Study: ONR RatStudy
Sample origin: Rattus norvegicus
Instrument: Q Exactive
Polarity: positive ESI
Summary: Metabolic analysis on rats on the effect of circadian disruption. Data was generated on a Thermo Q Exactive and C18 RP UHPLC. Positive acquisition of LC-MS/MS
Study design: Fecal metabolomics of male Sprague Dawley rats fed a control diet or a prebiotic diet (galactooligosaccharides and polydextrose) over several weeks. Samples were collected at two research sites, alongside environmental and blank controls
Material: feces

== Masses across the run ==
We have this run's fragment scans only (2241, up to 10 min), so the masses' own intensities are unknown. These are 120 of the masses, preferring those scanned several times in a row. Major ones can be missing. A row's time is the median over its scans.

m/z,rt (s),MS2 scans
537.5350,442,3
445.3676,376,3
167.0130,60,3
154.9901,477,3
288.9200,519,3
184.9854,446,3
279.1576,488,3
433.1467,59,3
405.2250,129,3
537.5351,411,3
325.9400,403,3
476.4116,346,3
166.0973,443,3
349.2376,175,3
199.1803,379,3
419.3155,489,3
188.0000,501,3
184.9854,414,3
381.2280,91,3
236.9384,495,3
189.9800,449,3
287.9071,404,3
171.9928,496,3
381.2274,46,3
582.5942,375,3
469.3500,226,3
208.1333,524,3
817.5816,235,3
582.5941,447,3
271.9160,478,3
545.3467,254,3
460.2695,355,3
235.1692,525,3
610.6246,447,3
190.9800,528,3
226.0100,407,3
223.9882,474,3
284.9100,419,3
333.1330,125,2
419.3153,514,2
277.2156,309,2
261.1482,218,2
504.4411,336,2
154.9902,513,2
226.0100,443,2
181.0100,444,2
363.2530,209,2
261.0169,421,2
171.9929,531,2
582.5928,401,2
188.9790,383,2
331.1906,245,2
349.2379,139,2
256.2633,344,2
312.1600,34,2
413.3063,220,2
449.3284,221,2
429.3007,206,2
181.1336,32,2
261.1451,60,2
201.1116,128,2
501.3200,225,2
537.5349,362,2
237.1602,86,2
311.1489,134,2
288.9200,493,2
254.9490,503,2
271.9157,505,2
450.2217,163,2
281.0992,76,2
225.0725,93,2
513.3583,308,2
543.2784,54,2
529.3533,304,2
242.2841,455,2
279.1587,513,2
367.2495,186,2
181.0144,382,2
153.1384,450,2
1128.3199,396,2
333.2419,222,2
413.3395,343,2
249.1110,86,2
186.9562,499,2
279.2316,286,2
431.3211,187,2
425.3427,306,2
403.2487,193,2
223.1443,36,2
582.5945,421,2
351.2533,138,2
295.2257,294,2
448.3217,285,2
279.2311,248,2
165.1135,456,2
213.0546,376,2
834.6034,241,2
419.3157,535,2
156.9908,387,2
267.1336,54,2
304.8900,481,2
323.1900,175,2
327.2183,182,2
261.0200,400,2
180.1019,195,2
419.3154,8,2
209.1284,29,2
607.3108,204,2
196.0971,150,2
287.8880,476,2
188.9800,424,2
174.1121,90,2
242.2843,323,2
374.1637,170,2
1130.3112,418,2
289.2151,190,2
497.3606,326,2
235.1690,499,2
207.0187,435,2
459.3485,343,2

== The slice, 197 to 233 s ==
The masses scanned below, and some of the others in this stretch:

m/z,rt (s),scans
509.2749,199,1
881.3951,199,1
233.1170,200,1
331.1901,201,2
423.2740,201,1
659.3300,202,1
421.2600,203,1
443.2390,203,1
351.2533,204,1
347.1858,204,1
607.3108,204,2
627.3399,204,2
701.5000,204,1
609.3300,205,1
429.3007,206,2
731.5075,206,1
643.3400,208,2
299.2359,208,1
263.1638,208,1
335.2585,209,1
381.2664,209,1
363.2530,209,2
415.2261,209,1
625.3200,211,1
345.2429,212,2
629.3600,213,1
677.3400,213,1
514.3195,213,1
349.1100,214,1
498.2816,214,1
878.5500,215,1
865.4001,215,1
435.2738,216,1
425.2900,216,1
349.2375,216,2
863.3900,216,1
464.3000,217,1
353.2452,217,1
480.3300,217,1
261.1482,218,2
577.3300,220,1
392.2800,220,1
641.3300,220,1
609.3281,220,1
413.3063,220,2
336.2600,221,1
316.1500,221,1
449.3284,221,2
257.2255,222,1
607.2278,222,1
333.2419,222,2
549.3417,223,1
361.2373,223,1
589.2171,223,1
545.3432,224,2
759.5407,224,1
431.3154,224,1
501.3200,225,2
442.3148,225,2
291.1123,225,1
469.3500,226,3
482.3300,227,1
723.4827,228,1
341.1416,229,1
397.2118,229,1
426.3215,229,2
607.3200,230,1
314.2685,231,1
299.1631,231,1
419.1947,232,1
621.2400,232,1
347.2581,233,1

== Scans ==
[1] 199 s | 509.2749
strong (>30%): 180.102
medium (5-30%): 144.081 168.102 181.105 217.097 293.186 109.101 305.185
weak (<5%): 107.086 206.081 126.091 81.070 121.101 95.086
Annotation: Fragments with one fitting formula: 144.081 C10H10N+, 109.101 C8H13+. No confident formula. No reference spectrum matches.

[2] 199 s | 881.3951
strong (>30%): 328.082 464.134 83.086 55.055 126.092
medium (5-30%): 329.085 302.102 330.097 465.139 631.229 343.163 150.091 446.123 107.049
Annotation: Fragments with one fitting formula: 126.092 C7H12NO+, 83.086 C6H11+, 55.055 C4H7+. No confident formula. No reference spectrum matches.

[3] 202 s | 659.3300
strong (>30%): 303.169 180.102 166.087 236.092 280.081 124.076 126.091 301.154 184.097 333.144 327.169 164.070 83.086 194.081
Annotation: Fragments with one fitting formula: 124.076 C7H10NO+, 83.086 C6H11+. No confident formula. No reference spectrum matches.

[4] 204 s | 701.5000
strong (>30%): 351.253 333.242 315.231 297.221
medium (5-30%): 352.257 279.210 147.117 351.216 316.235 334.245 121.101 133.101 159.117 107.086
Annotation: Possibly a dimer of the ion at 351.253. Fragments with one fitting formula: 159.117 C12H15+, 147.117 C11H15+, 133.101 C10H13+, 107.086 C8H11+. No confident formula. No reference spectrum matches.

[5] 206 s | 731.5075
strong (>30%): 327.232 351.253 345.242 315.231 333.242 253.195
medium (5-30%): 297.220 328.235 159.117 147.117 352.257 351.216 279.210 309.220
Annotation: Fragments with one fitting formula: 159.117 C12H15+, 147.117 C11H15+. No confident formula. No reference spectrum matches.

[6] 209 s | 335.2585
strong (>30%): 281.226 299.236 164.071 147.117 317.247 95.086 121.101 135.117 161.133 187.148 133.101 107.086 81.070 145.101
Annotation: [M+H]+ of C21H34O3; a weak lead is 11-Keto-pregnanediol, CC(O)C1CCC2C3CCC4CC(O)CCC4(C)C3C(=O)CC12C or something close to it. (p = 0.63).
Candidates for C21H34O3 [M+H]+, with the chance of each:
- 0.11 11-Keto-pregnanediol, CC(O)C1CCC2C3CCC4CC(O)CCC4(C)C3C(=O)CC12C
- 0.89 not listed
Fragment ions:
- 81.070 = C6H9+
- 95.086 = C7H11+
- 107.086 = C8H11+
- 133.101 = C10H13+
- 135.117 = C10H15+
- 145.101 = C11H13+
- 147.117 = C11H15+
- 161.133 = C12H17+
- 187.148 = C14H19+
- 281.226 = C21H29+ (loss of 3 H2O)
- 299.236 = C21H31O+ (loss of 2 H2O)
- 317.247 = C21H33O2+ (loss of H2O)

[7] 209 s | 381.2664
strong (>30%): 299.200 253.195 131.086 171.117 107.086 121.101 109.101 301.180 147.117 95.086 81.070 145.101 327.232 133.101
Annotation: Fragments with one fitting formula: 171.117 C13H15+, 147.117 C11H15+, 145.101 C11H13+, 133.101 C10H13+, 131.086 C10H11+, 109.101 C8H13+, 107.086 C8H11+, 95.086 C7H11+, 81.070 C6H9+. No confident formula. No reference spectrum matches.

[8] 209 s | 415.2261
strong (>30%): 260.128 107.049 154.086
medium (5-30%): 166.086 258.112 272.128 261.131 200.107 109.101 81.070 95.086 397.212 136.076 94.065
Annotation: Fragments with one fitting formula: 109.101 C8H13+, 95.086 C7H11+, 94.065 C6H8N+, 81.070 C6H9+. No confident formula. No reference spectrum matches.

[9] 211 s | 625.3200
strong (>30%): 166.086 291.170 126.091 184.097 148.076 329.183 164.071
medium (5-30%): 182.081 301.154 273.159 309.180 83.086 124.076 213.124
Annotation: Fragments with one fitting formula: 83.086 C6H11+. No confident formula. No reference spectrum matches.

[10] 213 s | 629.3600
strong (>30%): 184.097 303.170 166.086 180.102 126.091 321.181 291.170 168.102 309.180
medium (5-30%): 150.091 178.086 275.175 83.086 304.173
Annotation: Fragments with one fitting formula: 83.086 C6H11+. No confident formula. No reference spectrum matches.

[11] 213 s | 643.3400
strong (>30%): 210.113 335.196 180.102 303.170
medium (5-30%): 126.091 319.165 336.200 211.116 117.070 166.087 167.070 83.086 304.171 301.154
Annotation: Fragments with one fitting formula: 117.070 C9H9+, 83.086 C6H11+. No confident formula. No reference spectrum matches.

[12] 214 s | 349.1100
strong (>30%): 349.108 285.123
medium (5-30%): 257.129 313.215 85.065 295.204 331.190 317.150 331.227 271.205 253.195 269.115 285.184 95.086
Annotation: Ion formula probably C16H22NaO5S+. A better scan would help confirm this. Much of the strong signal is not assigned to this ion.

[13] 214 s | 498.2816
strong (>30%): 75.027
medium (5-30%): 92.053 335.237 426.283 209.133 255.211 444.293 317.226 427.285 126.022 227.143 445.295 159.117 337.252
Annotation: Ion formula probably C27H41NNaO6+. This ion alone may not settle the call. Much of the strong signal is not assigned to this ion.

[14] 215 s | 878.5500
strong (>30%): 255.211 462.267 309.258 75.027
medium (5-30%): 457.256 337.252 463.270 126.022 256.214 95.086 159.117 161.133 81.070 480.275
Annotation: Fragments with one fitting formula: 161.133 C12H17+, 159.117 C12H15+, 95.086 C7H11+, 81.070 C6H9+. No confident formula. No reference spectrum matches.

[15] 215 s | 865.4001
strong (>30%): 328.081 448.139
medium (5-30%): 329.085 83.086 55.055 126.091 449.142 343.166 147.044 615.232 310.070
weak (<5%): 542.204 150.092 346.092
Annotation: Fragments with one fitting formula: 83.086 C6H11+, 55.055 C4H7+. No confident formula. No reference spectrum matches.

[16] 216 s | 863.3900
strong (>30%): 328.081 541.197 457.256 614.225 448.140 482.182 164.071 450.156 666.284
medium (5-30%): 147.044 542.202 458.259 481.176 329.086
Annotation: No confident formula. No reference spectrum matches.

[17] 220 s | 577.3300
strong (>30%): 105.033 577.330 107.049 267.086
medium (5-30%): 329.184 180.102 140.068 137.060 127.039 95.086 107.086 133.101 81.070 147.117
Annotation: Ranked ion formulas (unconfirmed): C31H49N2O6S+, score 0.63; C34H45N2O6+, score 0.22. Under C31H49N2O6S+: peaks explained: 329.184 C19H25N2O3+, 267.086 C13H15O6+, 180.102 C10H14NO2+, 147.117 C11H15+, 137.060 C8H9O2+, 133.101 C10H13+, 127.039 C6H7O3+, 107.086 C8H11+, 107.049 C7H7O+, 105.033 C7H5O+, 95.086 C7H11+, 81.070 C6H9+. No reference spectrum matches.

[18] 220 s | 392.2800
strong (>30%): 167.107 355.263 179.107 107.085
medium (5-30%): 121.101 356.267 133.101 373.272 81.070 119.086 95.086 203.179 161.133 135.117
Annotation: Ion formula C23H38NO4+; adduct and structure open. (p = 0.96).
Fragment ions:
- 81.070 = C6H9+
- 95.086 = C7H11+
- 107.085 = C8H11+
- 119.086 = C9H11+
- 133.101 = C10H13+
- 135.117 = C10H15+
- 161.133 = C12H17+
- 167.107 = C10H15O2+
- 179.107 = C11H15O2+
- 203.179 = C15H23+

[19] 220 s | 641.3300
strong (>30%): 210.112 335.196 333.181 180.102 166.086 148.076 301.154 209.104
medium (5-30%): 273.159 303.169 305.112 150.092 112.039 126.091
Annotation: Fragments with one fitting formula: 150.092 C9H12NO+, 112.039 C5H6NO2+. No confident formula. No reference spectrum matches.

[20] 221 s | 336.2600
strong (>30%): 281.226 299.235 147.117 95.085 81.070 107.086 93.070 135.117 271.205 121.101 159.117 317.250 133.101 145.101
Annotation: Fragments with one fitting formula: 135.117 C10H15+, 133.101 C10H13+, 107.086 C8H11+, 95.085 C7H11+, 93.070 C7H9+, 81.070 C6H9+. No confident formula. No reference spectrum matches.

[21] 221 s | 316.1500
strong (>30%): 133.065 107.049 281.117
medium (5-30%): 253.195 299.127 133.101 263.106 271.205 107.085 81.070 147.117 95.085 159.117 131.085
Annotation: Fragments with one fitting formula: 159.117 C12H15+, 147.117 C11H15+, 133.101 C10H13+, 131.085 C10H11+, 107.085 C8H11+, 95.085 C7H11+, 81.070 C6H9+. No confident formula. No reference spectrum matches.

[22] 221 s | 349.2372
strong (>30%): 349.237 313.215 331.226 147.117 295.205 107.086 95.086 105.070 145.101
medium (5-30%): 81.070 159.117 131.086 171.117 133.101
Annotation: [M+H]+ of C21H32O4; a weak lead is Alfadolone, CC12CC(=O)C3C(CCC4CC(O)CCC43C)C1CCC2C(=O)CO or something close to it. (p = 0.67).
Candidates for C21H32O4 [M+H]+, with the chance of each:
- 0.46 Alfadolone, CC12CC(=O)C3C(CCC4CC(O)CCC43C)C1CCC2C(=O)CO
- 0.20 CC(=O)C1(O)CCC2C3CCC4CC(O)CCC4(C)C3C(=O)CC21C
- 0.07 CC(=O)C1CCC2C3CCC4CC(O)C(O)CC4(C)C3C(=O)CC12C
- 0.27 not listed
Fragment ions:
- 81.070 = C6H9+
- 95.086 = C7H11+
- 105.070 = C8H9+
- 107.086 = C8H11+
- 131.086 = C10H11+
- 133.101 = C10H13+
- 145.101 = C11H13+
- 147.117 = C11H15+
- 159.117 = C12H15+
- 171.117 = C13H15+
- 295.205 = C21H27O+ (loss of 3 H2O)
- 313.215 = C21H29O2+ (loss of 2 H2O)
- 331.226 = C21H31O3+ (loss of H2O)
- 349.237 = precursor

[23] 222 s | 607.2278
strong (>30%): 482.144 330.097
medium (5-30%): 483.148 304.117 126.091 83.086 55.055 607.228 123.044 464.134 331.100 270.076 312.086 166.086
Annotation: Fragments with one fitting formula: 83.086 C6H11+, 55.055 C4H7+. No confident formula. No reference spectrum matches.

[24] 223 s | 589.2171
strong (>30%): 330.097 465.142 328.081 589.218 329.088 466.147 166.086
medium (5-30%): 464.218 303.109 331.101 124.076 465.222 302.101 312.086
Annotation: Ranked ion formulas (unconfirmed): C32H33N2O9+, score 0.18. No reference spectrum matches.

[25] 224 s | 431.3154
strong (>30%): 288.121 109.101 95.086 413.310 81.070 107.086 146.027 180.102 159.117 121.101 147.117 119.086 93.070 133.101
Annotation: Ion formula C27H43O4+; adduct and structure open. (p = 1.00).
Fragment ions:
- 81.070 = C6H9+
- 93.070 = C7H9+
- 95.086 = C7H11+
- 107.086 = C8H11+
- 109.101 = C8H13+
- 119.086 = C9H11+
- 133.101 = C10H13+
- 147.117 = C11H15+
- 159.117 = C12H15+

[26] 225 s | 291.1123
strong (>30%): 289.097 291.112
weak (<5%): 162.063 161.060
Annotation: Ranked ion formulas (unconfirmed): C18H15N2O2+, score 0.83. The first would be C18H14N2O2 as [M+H]+. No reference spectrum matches.

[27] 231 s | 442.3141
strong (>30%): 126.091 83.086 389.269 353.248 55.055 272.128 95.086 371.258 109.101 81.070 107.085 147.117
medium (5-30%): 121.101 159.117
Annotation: Ion formula probably C24H44NO6+. (p = 0.83).
Fragment ions:
- 55.055 = C4H7+
- 81.070 = C6H9+
- 83.086 = C6H11+
- 95.086 = C7H11+
- 107.085 = C8H11+
- 109.101 = C8H13+
- 147.117 = C11H15+
- 159.117 = C12H15+
- 353.248 = C24H33O2+
- 371.258 = C24H35O3+
- 389.269 = C24H37O4+ (loss of 2 H2O + NH3)

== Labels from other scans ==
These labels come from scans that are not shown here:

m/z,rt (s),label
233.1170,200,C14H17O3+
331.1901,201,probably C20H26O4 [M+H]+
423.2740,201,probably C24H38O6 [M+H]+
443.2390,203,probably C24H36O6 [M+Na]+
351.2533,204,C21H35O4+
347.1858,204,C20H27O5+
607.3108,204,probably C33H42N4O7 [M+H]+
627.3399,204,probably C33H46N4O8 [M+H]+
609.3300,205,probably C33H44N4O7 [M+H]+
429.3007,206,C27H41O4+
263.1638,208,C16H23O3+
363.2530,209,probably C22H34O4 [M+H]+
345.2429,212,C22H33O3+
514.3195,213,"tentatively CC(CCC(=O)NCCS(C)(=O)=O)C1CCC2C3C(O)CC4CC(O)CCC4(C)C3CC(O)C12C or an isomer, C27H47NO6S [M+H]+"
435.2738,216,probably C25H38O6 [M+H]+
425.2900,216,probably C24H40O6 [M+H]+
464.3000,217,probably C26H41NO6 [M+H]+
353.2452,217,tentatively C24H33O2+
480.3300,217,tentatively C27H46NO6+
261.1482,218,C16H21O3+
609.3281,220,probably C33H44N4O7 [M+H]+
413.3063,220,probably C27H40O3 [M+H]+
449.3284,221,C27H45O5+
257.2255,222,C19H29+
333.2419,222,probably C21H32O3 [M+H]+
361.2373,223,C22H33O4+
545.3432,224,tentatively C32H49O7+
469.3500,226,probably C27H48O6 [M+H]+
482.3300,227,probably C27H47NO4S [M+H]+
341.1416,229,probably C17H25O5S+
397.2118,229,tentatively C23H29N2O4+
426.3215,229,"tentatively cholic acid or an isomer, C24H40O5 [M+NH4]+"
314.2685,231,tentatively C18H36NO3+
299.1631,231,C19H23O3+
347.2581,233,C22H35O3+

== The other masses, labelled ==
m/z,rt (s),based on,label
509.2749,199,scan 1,unlabelled
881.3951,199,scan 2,unlabelled
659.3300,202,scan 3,unlabelled
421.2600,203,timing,probably [M+H]+ of the molecule that gives 443.2390 (C24H36O6)
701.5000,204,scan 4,unlabelled
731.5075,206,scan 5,unlabelled
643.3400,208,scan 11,unlabelled
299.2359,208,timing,probably [M+H-2H2O]+ of the molecule that gives 335.2585 (tentatively 11-Keto-pregnanediol or an isomer)
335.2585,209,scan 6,"tentatively 11-Keto-pregnanediol or an isomer, C21H34O3 [M+H]+"
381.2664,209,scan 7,unlabelled
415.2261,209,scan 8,unlabelled
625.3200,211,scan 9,unlabelled
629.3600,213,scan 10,unlabelled
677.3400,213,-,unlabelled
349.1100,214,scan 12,tentatively C16H22NaO5S+ (the spectrum may be mixed)
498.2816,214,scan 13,tentatively C27H41NNaO6+ (the spectrum may be mixed)
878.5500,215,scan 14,unlabelled
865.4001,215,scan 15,unlabelled
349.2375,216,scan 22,"tentatively Alfadolone or an isomer, C21H32O4 [M+H]+"
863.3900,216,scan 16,unlabelled
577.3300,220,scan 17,unlabelled
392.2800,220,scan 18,C23H38NO4+
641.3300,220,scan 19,unlabelled
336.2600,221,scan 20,unlabelled
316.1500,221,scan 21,unlabelled
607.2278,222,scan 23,unlabelled
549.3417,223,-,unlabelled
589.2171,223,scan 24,unlabelled
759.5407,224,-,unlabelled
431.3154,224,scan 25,C27H43O4+
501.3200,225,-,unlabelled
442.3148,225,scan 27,tentatively C24H44NO6+
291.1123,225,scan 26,unlabelled
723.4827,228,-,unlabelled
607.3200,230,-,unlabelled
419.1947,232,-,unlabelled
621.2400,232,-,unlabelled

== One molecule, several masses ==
- At 203 s, 2 masses probably come from one molecule, C24H36O6: 443.2390 [M+Na]+ and 421.2600 [M+H]+.
- At 209 s, 2 masses probably come from one molecule, tentatively 11-Keto-pregnanediol or an isomer (C21H34O3): 335.2585 [M+H]+ and 299.2359 [M+H-2H2O]+.